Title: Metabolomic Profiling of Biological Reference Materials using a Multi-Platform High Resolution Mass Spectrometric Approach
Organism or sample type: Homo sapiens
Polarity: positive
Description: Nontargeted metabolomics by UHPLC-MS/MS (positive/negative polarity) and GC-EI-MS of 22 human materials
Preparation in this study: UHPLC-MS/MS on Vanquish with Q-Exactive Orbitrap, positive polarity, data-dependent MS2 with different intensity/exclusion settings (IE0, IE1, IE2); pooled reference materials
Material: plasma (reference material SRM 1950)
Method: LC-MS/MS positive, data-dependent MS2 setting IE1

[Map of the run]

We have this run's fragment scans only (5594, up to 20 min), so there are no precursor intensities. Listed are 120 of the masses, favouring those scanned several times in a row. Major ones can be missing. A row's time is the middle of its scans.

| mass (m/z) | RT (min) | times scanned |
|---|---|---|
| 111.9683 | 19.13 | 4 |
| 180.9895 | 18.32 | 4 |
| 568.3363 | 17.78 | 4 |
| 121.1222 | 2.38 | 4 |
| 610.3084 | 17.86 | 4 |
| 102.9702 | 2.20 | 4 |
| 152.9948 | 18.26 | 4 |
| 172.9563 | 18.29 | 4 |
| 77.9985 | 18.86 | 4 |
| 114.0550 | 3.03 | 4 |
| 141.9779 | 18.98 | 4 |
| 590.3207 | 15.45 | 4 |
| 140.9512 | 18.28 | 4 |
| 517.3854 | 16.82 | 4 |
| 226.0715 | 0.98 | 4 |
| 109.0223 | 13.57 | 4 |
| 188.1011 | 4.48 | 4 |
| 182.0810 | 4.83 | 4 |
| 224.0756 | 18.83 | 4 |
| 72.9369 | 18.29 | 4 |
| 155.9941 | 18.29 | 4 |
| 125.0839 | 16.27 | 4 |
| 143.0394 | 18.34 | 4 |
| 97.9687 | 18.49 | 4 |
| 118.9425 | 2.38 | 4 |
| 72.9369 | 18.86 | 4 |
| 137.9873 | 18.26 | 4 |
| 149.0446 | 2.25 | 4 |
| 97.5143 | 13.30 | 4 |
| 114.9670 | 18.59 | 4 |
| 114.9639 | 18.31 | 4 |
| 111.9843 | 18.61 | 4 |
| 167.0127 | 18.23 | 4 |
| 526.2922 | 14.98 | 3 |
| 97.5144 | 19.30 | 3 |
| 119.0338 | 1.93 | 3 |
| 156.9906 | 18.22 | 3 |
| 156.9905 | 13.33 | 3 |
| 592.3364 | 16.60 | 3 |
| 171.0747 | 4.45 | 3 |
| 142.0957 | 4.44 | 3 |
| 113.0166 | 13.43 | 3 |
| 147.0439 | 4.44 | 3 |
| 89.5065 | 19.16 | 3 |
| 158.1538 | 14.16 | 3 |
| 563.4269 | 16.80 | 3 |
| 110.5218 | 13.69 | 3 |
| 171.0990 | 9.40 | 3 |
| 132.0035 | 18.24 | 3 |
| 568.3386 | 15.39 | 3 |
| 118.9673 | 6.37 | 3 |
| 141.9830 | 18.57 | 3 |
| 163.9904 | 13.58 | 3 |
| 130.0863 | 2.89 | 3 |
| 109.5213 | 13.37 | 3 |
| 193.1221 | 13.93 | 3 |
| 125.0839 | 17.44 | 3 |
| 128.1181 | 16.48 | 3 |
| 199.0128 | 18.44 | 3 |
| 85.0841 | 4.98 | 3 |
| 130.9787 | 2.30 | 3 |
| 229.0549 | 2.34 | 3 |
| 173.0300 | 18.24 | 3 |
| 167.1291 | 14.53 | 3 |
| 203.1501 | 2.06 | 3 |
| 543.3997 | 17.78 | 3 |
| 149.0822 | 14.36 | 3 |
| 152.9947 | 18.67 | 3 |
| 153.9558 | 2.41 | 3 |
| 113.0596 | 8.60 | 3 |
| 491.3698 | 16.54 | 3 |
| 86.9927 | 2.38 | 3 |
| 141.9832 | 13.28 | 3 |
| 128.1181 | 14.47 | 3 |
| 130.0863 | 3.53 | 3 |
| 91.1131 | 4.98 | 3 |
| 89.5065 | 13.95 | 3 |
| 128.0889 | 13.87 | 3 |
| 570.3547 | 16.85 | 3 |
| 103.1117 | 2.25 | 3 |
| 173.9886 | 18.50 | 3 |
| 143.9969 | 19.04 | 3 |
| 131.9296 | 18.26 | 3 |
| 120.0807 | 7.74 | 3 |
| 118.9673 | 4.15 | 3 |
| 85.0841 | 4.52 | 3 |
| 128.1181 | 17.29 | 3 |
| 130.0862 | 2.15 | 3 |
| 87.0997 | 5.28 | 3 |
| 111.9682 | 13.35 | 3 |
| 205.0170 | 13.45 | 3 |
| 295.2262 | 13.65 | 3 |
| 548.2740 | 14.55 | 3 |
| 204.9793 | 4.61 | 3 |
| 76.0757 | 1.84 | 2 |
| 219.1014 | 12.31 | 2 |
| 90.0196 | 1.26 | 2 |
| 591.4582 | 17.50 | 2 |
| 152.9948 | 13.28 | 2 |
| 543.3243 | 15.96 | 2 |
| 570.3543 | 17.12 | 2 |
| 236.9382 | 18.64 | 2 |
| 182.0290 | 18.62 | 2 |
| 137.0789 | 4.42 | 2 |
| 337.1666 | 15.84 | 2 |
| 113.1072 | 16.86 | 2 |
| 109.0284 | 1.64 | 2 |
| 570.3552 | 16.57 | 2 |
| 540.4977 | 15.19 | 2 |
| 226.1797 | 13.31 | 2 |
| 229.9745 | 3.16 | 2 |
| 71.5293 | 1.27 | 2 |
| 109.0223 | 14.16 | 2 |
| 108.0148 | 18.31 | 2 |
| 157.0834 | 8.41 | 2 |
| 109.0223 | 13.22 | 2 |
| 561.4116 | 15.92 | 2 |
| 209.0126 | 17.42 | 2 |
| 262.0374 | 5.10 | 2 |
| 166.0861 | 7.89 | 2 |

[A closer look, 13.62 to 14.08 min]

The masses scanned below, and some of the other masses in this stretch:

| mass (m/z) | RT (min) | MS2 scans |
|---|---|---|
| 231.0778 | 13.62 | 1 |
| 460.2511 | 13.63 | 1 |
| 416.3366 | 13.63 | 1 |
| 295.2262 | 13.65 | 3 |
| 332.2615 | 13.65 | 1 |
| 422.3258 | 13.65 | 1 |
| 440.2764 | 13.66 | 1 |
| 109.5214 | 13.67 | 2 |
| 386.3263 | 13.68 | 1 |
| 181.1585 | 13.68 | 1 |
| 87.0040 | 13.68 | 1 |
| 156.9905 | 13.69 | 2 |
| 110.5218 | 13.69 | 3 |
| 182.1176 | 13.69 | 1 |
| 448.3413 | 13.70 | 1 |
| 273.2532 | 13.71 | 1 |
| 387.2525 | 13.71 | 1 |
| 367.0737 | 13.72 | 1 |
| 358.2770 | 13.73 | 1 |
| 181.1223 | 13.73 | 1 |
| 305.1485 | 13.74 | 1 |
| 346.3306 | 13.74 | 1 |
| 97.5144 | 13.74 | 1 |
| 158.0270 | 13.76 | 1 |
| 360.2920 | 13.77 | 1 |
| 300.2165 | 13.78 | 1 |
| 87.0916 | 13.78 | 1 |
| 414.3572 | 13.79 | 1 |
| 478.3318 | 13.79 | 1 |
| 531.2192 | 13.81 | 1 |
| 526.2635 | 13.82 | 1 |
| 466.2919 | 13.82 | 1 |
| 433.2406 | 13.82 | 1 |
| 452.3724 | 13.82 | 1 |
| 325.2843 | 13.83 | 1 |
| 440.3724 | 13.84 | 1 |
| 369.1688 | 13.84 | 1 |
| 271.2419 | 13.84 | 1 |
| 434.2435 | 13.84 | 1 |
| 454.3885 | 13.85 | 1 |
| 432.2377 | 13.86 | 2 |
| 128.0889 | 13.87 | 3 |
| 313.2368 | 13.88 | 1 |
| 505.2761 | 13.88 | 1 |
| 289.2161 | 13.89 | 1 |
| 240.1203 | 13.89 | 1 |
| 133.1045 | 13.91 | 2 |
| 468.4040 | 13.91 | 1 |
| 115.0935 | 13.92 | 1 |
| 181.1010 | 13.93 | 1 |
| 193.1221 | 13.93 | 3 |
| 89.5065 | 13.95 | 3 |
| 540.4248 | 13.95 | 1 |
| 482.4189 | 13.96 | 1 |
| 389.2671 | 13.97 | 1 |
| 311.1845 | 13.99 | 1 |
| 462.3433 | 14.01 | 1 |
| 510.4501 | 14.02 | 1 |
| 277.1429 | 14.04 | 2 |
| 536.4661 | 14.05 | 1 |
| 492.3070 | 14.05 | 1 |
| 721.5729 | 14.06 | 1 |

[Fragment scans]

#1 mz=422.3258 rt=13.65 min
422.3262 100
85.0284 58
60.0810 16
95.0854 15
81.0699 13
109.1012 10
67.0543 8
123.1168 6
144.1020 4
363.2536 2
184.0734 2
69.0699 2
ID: acylcarnitine; CAR 18:3; C25H43NO4; [M+H]+.
Peak assignments:
  422.3262 precursor
  363.2536 C22H35O4+ (C3H9N lost)
  144.1020 C7H14NO2+
  123.1168 C9H15+
  109.1012 C8H13+
  95.0854 C7H11+
  85.0284 C4H5O2+
  81.0699 C6H9+
  69.0699 C5H9+
  67.0543 C5H7+
  60.0810 C3H10N+

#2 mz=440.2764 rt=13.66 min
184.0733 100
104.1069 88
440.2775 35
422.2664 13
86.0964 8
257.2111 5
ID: Level 3: LPC 12:0 | C20H42NO7P | [M+H]+. Branching and the place of the chain on the backbone are not determined.
Peak assignments:
  440.2775 precursor
  422.2664 C20H41NO6P+ (H2O lost)
  257.2111 C15H29O3+
  184.0733 C5H15NO4P+
  104.1069 C5H14NO+
  86.0964 C5H12N+

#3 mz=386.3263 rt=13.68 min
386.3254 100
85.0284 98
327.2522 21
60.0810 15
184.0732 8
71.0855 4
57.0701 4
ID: Level 3: CAR 15:0 | C22H43NO4 | [M+H]+.
Peak assignments:
  386.3254 precursor
  327.2522 C19H35O4+ (C3H9N lost)
  85.0284 C4H5O2+
  71.0855 C5H11+
  60.0810 C3H10N+
  57.0701 C4H9+

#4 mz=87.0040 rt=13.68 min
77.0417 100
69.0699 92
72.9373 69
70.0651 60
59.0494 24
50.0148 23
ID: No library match. Formula: undetermined.

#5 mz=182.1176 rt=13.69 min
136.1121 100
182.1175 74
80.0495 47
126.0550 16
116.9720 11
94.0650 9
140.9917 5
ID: Ion C10H16NO2+, likely [M+H]+ of C10H15NO2; structure open. (p = 0.95).
Peak assignments:
  182.1175 precursor
  136.1121 C9H14N+ (CH2O2 lost)
  126.0550 C6H8NO2+ (C4H8 lost)
  94.0650 C6H8N+ (C4H8O2 lost)
  80.0495 C5H6N+
Candidates for C10H15NO2 [M+H]+, with the chance of each:
  4-methyl-2-(1h-pyrrol-1-yl)pentanoic acid, CC(C)CC(C(=O)O)n1cccc1 0.24
  3-methyl-2-pyrrol-1-ylpentanoic acid, CCC(C)C(C(=O)O)n1cccc1 0.06
  other 0.70

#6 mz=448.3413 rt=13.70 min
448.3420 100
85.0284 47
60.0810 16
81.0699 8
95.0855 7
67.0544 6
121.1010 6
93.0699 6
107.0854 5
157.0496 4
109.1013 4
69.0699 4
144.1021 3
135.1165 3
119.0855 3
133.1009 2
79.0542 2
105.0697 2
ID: CAR 20:4, C27H45NO4, [M+H]+ (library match). The chain is known only by its carbons and double bonds.
Peak assignments:
  448.3420 precursor
  157.0496 C7H9O4+
  144.1021 C7H14NO2+
  135.1165 C10H15+
  133.1009 C10H13+
  121.1010 C9H13+
  119.0855 C9H11+
  109.1013 C8H13+
  107.0854 C8H11+
  105.0697 C8H9+
  95.0855 C7H11+
  93.0699 C7H9+
  85.0284 C4H5O2+
  81.0699 C6H9+
  79.0542 C6H7+
  69.0699 C5H9+
  67.0544 C5H7+
  60.0810 C3H10N+

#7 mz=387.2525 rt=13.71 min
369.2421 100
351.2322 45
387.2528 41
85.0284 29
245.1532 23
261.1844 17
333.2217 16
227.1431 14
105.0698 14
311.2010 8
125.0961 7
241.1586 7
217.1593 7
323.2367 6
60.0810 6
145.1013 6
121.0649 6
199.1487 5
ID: Composition C24H35O4+; not identified further. (p = 0.99). Likely class: Steroids and steroid derivatives.
Peak assignments:
  387.2528 precursor
  369.2421 C24H33O3+ (H2O lost)
  351.2322 C24H31O2+ (2 H2O lost)
  333.2217 C24H29O+ (3 H2O lost)
  323.2367 C23H31O+ (CH2O2 + H2O lost)
  311.2010 C21H27O2+ (C3H8O2 lost)
  261.1844 C17H25O2+
  245.1532 C16H21O2+
  241.1586 C17H21O+
  227.1431 C16H19O+
  217.1593 C15H21O+
  199.1487 C15H19+
  145.1013 C11H13+
  125.0961 C8H13O+
  121.0649 C8H9O+
  105.0698 C8H9+
  85.0284 C4H5O2+

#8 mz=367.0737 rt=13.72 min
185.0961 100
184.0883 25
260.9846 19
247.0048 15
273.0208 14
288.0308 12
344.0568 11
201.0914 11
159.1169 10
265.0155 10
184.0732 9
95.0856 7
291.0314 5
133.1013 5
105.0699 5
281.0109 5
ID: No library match. Formula: undetermined. By mass alone: 159.1169 C12H15+, 95.0856 C7H11+.

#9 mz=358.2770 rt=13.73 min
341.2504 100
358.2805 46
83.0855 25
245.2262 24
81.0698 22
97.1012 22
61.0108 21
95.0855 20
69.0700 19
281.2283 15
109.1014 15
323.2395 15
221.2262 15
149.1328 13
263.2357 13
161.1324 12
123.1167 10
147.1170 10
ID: Formula only (level 4): C20H39NO2S, [M+H]+.
Peak assignments:
  358.2805 precursor
  341.2504 C20H37O2S+ (NH3 lost)
  323.2395 C20H35OS+ (H2O + NH3 lost)
  245.2262 C18H29+
  221.2262 C16H29+
  161.1324 C12H17+
  149.1328 C11H17+
  147.1170 C11H15+
  123.1167 C9H15+
  109.1014 C8H13+
  97.1012 C7H13+
  95.0855 C7H11+
  83.0855 C6H11+
  81.0698 C6H9+
  69.0700 C5H9+
  61.0108 C2H5S+

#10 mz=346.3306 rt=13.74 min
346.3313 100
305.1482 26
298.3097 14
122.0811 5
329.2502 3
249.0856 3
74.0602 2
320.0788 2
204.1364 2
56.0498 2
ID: Tentative composition C20H44NO3+.

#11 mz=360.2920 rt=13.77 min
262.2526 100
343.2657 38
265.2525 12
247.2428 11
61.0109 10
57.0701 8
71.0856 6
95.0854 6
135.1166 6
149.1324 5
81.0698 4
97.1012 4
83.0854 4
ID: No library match. Ranked ion formulas (unconfirmed): C20H42NO2S+, score 0.16. Mass differences fit NH3 to 343.2657. By mass alone: 149.1324 C11H17+, 135.1166 C10H15+, 95.0854 C7H11+, 71.0856 C5H11+, 57.0701 C4H9+.

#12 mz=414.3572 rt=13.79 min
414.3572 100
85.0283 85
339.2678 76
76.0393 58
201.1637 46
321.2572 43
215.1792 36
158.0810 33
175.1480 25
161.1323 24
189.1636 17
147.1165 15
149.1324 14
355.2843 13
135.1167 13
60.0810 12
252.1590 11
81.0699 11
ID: [M+H]+ of CAR 17:0, C24H47NO4 (rule-based lipid annotation). Branching and the place of the chain on the backbone are not determined.
Peak assignments:
  414.3572 precursor
  355.2843 C21H39O4+ (C3H9N lost)
  215.1792 C16H23+
  201.1637 C15H21+
  189.1636 C14H21+
  175.1480 C13H19+
  161.1323 C12H17+
  158.0810 C7H12NO3+
  149.1324 C11H17+
  147.1165 C11H15+
  135.1167 C10H15+
  85.0283 C4H5O2+
  81.0699 C6H9+
  76.0393 C2H6NO2+
  60.0810 C3H10N+

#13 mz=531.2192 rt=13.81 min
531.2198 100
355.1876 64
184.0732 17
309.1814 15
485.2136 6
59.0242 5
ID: Ion C26H36NaO10+, likely [M+Na]+ of C26H36O10; structure open. (p = 0.85).
Peak assignments:
  531.2198 precursor
  485.2136 C25H34NaO8+ (CH2O2 lost)
  355.1876 C20H28NaO4+
  309.1814 C19H26NaO2+

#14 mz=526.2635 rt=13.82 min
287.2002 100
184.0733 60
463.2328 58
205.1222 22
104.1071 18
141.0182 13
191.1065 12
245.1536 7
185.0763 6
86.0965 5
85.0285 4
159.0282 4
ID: Comes out with scan 13, and the two masses fit one molecule, C26H36O10, as [M+Na]+ there and [M+NH4]+ here. Going by this scan only: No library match. Ranked ion formulas (unconfirmed): C26H40NO10+, score 0.78. Under C26H40NO10+: assigned product ions: 463.2328 C25H35O8+, 287.2002 C19H27O2+, 245.1536 C16H21O2+, 205.1222 C13H17O2+, 191.1065 C12H15O2+, 159.0282 C6H7O5+, 141.0182 C6H5O4+, 85.0285 C4H5O2+.

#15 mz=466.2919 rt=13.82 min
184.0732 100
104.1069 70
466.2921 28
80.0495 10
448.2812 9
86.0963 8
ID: lysophosphatidylcholine; LPC 14:1; C22H44NO7P; [M+H]+. The chain is known only by its carbons and double bonds.
Peak assignments:
  466.2921 precursor
  448.2812 C22H43NO6P+ (H2O lost)
  184.0732 C5H15NO4P+
  104.1069 C5H14NO+
  86.0963 C5H12N+
  80.0495 C5H6N+

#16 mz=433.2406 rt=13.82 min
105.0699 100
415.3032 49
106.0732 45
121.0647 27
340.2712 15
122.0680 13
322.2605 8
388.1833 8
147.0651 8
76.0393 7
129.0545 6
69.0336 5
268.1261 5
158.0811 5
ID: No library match. Formula: undetermined. By mass alone: 147.0651 C6H11O4+, 129.0545 C6H9O3+, 121.0647 C8H9O+, 105.0699 C8H9+, 76.0393 C2H6NO2+, 69.0336 C4H5O+.

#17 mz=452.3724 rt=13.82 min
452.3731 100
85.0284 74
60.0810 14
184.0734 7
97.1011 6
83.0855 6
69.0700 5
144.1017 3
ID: CAR 20:2, C27H49NO4, [M+H]+; acylcarnitine by its class-specific fragments. Double-bond position and branching are not determined.
Peak assignments:
  452.3731 precursor
  144.1017 C7H14NO2+
  97.1011 C7H13+
  85.0284 C4H5O2+
  83.0855 C6H11+
  69.0700 C5H9+
  60.0810 C3H10N+

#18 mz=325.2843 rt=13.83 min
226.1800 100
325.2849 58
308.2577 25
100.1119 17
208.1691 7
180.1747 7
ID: Composition C19H37N2O2+; not identified further. (p = 0.98).
Peak assignments:
  325.2849 precursor
  308.2577 C19H34NO2+ (NH3 lost)
  226.1800 C13H24NO2+ (C6H13N lost)
  208.1691 C13H22NO+
  180.1747 C12H22N+
  100.1119 C6H14N+

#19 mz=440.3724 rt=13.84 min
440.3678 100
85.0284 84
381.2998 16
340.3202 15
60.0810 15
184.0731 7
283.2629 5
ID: Lipid: CAR 19:1 (C26H49NO4, [M+H]+).
Peak assignments:
  381.2998 C23H41O4+ (C3H9N lost)
  340.3202 C21H42NO2+
  283.2629 C18H35O2+
  85.0284 C4H5O2+
  60.0810 C3H10N+

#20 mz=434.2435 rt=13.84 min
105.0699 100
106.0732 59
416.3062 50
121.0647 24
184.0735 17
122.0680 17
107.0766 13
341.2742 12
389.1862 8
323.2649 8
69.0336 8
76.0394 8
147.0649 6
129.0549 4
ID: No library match. Formula: undetermined. By mass alone: 121.0647 C8H9O+, 105.0699 C8H9+, 76.0394 C2H6NO2+, 69.0336 C4H5O+.

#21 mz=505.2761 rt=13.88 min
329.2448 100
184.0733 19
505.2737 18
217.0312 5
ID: Ion C26H42NaO8+, likely [M+Na]+ of C26H42O8; structure open. (p = 0.87).
Peak assignments:
  505.2737 precursor
  329.2448 C20H34NaO2+
  217.0312 C6H10NaO7+

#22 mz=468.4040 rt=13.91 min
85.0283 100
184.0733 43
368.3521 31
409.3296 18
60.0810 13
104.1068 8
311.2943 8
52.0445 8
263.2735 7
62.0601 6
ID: [M+H]+ of CAR 21:1, C28H53NO4 (rule-based lipid annotation). The chain is known only by its carbons and double bonds.
Peak assignments:
  409.3296 C25H45O4+ (C3H9N lost)
  368.3521 C23H46NO2+
  311.2943 C20H39O2+
  263.2735 C19H35+
  104.1068 C5H14NO+
  85.0283 C4H5O2+
  62.0601 C2H8NO+
  60.0810 C3H10N+

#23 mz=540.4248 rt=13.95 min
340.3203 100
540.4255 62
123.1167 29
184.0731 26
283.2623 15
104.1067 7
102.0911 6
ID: Composition C31H58NO6+; not identified further. A better scan would help confirm this. (p = 0.97).
Peak assignments:
  540.4255 precursor
  340.3203 C21H42NO2+
  283.2623 C18H35O2+
  123.1167 C9H15+
  104.1067 C5H14NO+
  102.0911 C5H12NO+

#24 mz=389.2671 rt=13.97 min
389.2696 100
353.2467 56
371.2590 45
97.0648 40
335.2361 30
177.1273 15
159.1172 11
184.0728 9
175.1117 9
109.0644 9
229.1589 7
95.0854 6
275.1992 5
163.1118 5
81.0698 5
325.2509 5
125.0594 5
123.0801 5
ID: Tentatively 12beta-Hydroxy-3-oxochol-4-en-24-oic Acid, CC(CCC(=O)O)C1CCC2C3CCC4=CC(=O)CCC4(C)C3CC(O)C12C or a related isomer (C24H36O4, [M+H]+). (p = 0.50). Likely class: Steroids and steroid derivatives.
Peak assignments:
  389.2696 precursor
  371.2590 C24H35O3+ (H2O lost)
  353.2467 C24H33O2+ (2 H2O lost)
  335.2361 C24H31O+ (3 H2O lost)
  229.1589 C16H21O+
  177.1273 C12H17O+
  175.1117 C12H15O+
  163.1118 C11H15O+
  159.1172 C12H15+
  125.0594 C7H9O2+
  123.0801 C8H11O+
  109.0644 C7H9O+
  97.0648 C6H9O+
  95.0854 C7H11+
  81.0698 C6H9+
Candidates for C24H36O4 [M+H]+, with the chance of each:
  12beta-Hydroxy-3-oxochol-4-en-24-oic Acid, CC(CCC(=O)O)C1CCC2C3CCC4=CC(=O)CCC4(C)C3CC(O)C12C 0.34
  6beta-Hydroxy-3-oxochol-4-en-24-oic Acid, CC(CCC(=O)O)C1CCC2C3CC(O)C4=CC(=O)CCC4(C)C3CCC12C 0.05
  other 0.61

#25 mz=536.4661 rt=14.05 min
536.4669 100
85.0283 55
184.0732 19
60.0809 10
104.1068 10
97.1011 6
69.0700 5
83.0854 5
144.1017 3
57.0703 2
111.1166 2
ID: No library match. Formula: undetermined. By mass alone: 144.1017 C7H14NO2+, 104.1068 C5H14NO+, 97.1011 C7H13+, 85.0283 C4H5O2+, 83.0854 C6H11+, 69.0700 C5H9+, 60.0809 C3H10N+.

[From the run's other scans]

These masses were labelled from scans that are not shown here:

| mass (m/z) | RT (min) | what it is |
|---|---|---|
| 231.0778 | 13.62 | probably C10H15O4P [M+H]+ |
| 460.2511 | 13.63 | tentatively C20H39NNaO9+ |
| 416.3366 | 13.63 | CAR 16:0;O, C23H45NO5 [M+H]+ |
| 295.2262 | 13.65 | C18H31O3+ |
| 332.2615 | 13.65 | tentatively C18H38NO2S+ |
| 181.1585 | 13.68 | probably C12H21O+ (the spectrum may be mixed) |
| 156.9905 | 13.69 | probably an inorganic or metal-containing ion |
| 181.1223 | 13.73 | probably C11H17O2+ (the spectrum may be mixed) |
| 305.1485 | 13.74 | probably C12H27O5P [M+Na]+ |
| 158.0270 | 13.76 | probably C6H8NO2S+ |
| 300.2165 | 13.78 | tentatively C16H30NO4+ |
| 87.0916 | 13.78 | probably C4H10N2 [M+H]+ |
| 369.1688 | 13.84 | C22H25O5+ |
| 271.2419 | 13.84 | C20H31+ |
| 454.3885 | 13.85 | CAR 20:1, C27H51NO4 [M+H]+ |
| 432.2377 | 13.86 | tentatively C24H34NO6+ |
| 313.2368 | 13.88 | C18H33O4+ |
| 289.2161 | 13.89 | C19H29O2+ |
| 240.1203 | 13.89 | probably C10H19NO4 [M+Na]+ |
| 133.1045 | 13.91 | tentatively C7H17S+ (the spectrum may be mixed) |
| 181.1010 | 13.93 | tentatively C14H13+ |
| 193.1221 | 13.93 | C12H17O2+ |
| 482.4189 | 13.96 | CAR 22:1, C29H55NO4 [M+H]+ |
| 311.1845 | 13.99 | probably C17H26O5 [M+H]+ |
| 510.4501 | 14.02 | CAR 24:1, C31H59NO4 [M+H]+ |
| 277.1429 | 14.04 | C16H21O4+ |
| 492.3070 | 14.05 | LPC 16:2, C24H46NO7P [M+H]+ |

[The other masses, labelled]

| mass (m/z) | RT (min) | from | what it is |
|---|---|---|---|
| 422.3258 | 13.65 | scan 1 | CAR 18:3, C25H43NO4 [M+H]+ |
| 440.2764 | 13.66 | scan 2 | LPC 12:0, C20H42NO7P [M+H]+ |
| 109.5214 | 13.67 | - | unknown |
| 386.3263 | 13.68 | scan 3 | CAR 15:0, C22H43NO4 [M+H]+ |
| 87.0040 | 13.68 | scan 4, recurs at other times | unknown (perhaps background, or a peak's tail) |
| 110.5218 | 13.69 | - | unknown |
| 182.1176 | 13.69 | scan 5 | probably C10H15NO2 [M+H]+ |
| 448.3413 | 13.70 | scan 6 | putatively CAR 20:4, C27H45NO4 [M+H]+ |
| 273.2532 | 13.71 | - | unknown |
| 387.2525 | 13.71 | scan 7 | C24H35O4+ |
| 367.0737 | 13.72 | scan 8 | unknown |
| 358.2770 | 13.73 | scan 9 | probably C20H39NO2S [M+H]+ |
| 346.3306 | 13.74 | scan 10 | tentatively C20H44NO3+ |
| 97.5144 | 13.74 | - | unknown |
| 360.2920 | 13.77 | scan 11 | unknown |
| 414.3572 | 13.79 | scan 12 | CAR 17:0, C24H47NO4 [M+H]+ |
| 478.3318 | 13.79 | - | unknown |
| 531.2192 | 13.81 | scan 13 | probably C26H36O10 [M+Na]+ |
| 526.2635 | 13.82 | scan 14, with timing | probably [M+NH4]+ of the molecule that gives 531.2192 (C26H36O10) |
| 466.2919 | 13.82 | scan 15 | LPC 14:1, C22H44NO7P [M+H]+ |
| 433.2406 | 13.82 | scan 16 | unknown |
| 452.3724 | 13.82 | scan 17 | CAR 20:2, C27H49NO4 [M+H]+ |
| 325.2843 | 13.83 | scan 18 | C19H37N2O2+ |
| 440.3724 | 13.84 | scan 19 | CAR 19:1, C26H49NO4 [M+H]+ |
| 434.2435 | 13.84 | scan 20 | unknown |
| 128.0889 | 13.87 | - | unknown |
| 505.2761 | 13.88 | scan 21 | probably C26H42O8 [M+Na]+ |
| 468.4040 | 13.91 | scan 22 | CAR 21:1, C28H53NO4 [M+H]+ |
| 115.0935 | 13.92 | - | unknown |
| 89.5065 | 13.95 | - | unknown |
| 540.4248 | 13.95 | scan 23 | probably C31H58NO6+ |
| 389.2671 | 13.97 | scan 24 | tentatively 12beta-Hydroxy-3-oxochol-4-en-24-oic Acid or an isomer, C24H36O4 [M+H]+ |
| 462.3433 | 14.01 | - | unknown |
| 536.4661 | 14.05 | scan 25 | unknown |
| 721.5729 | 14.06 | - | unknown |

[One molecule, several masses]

- At 13.81 min, 2 masses probably come from one molecule, C26H36O10: 531.2192 [M+Na]+ and 526.2635 [M+NH4]+.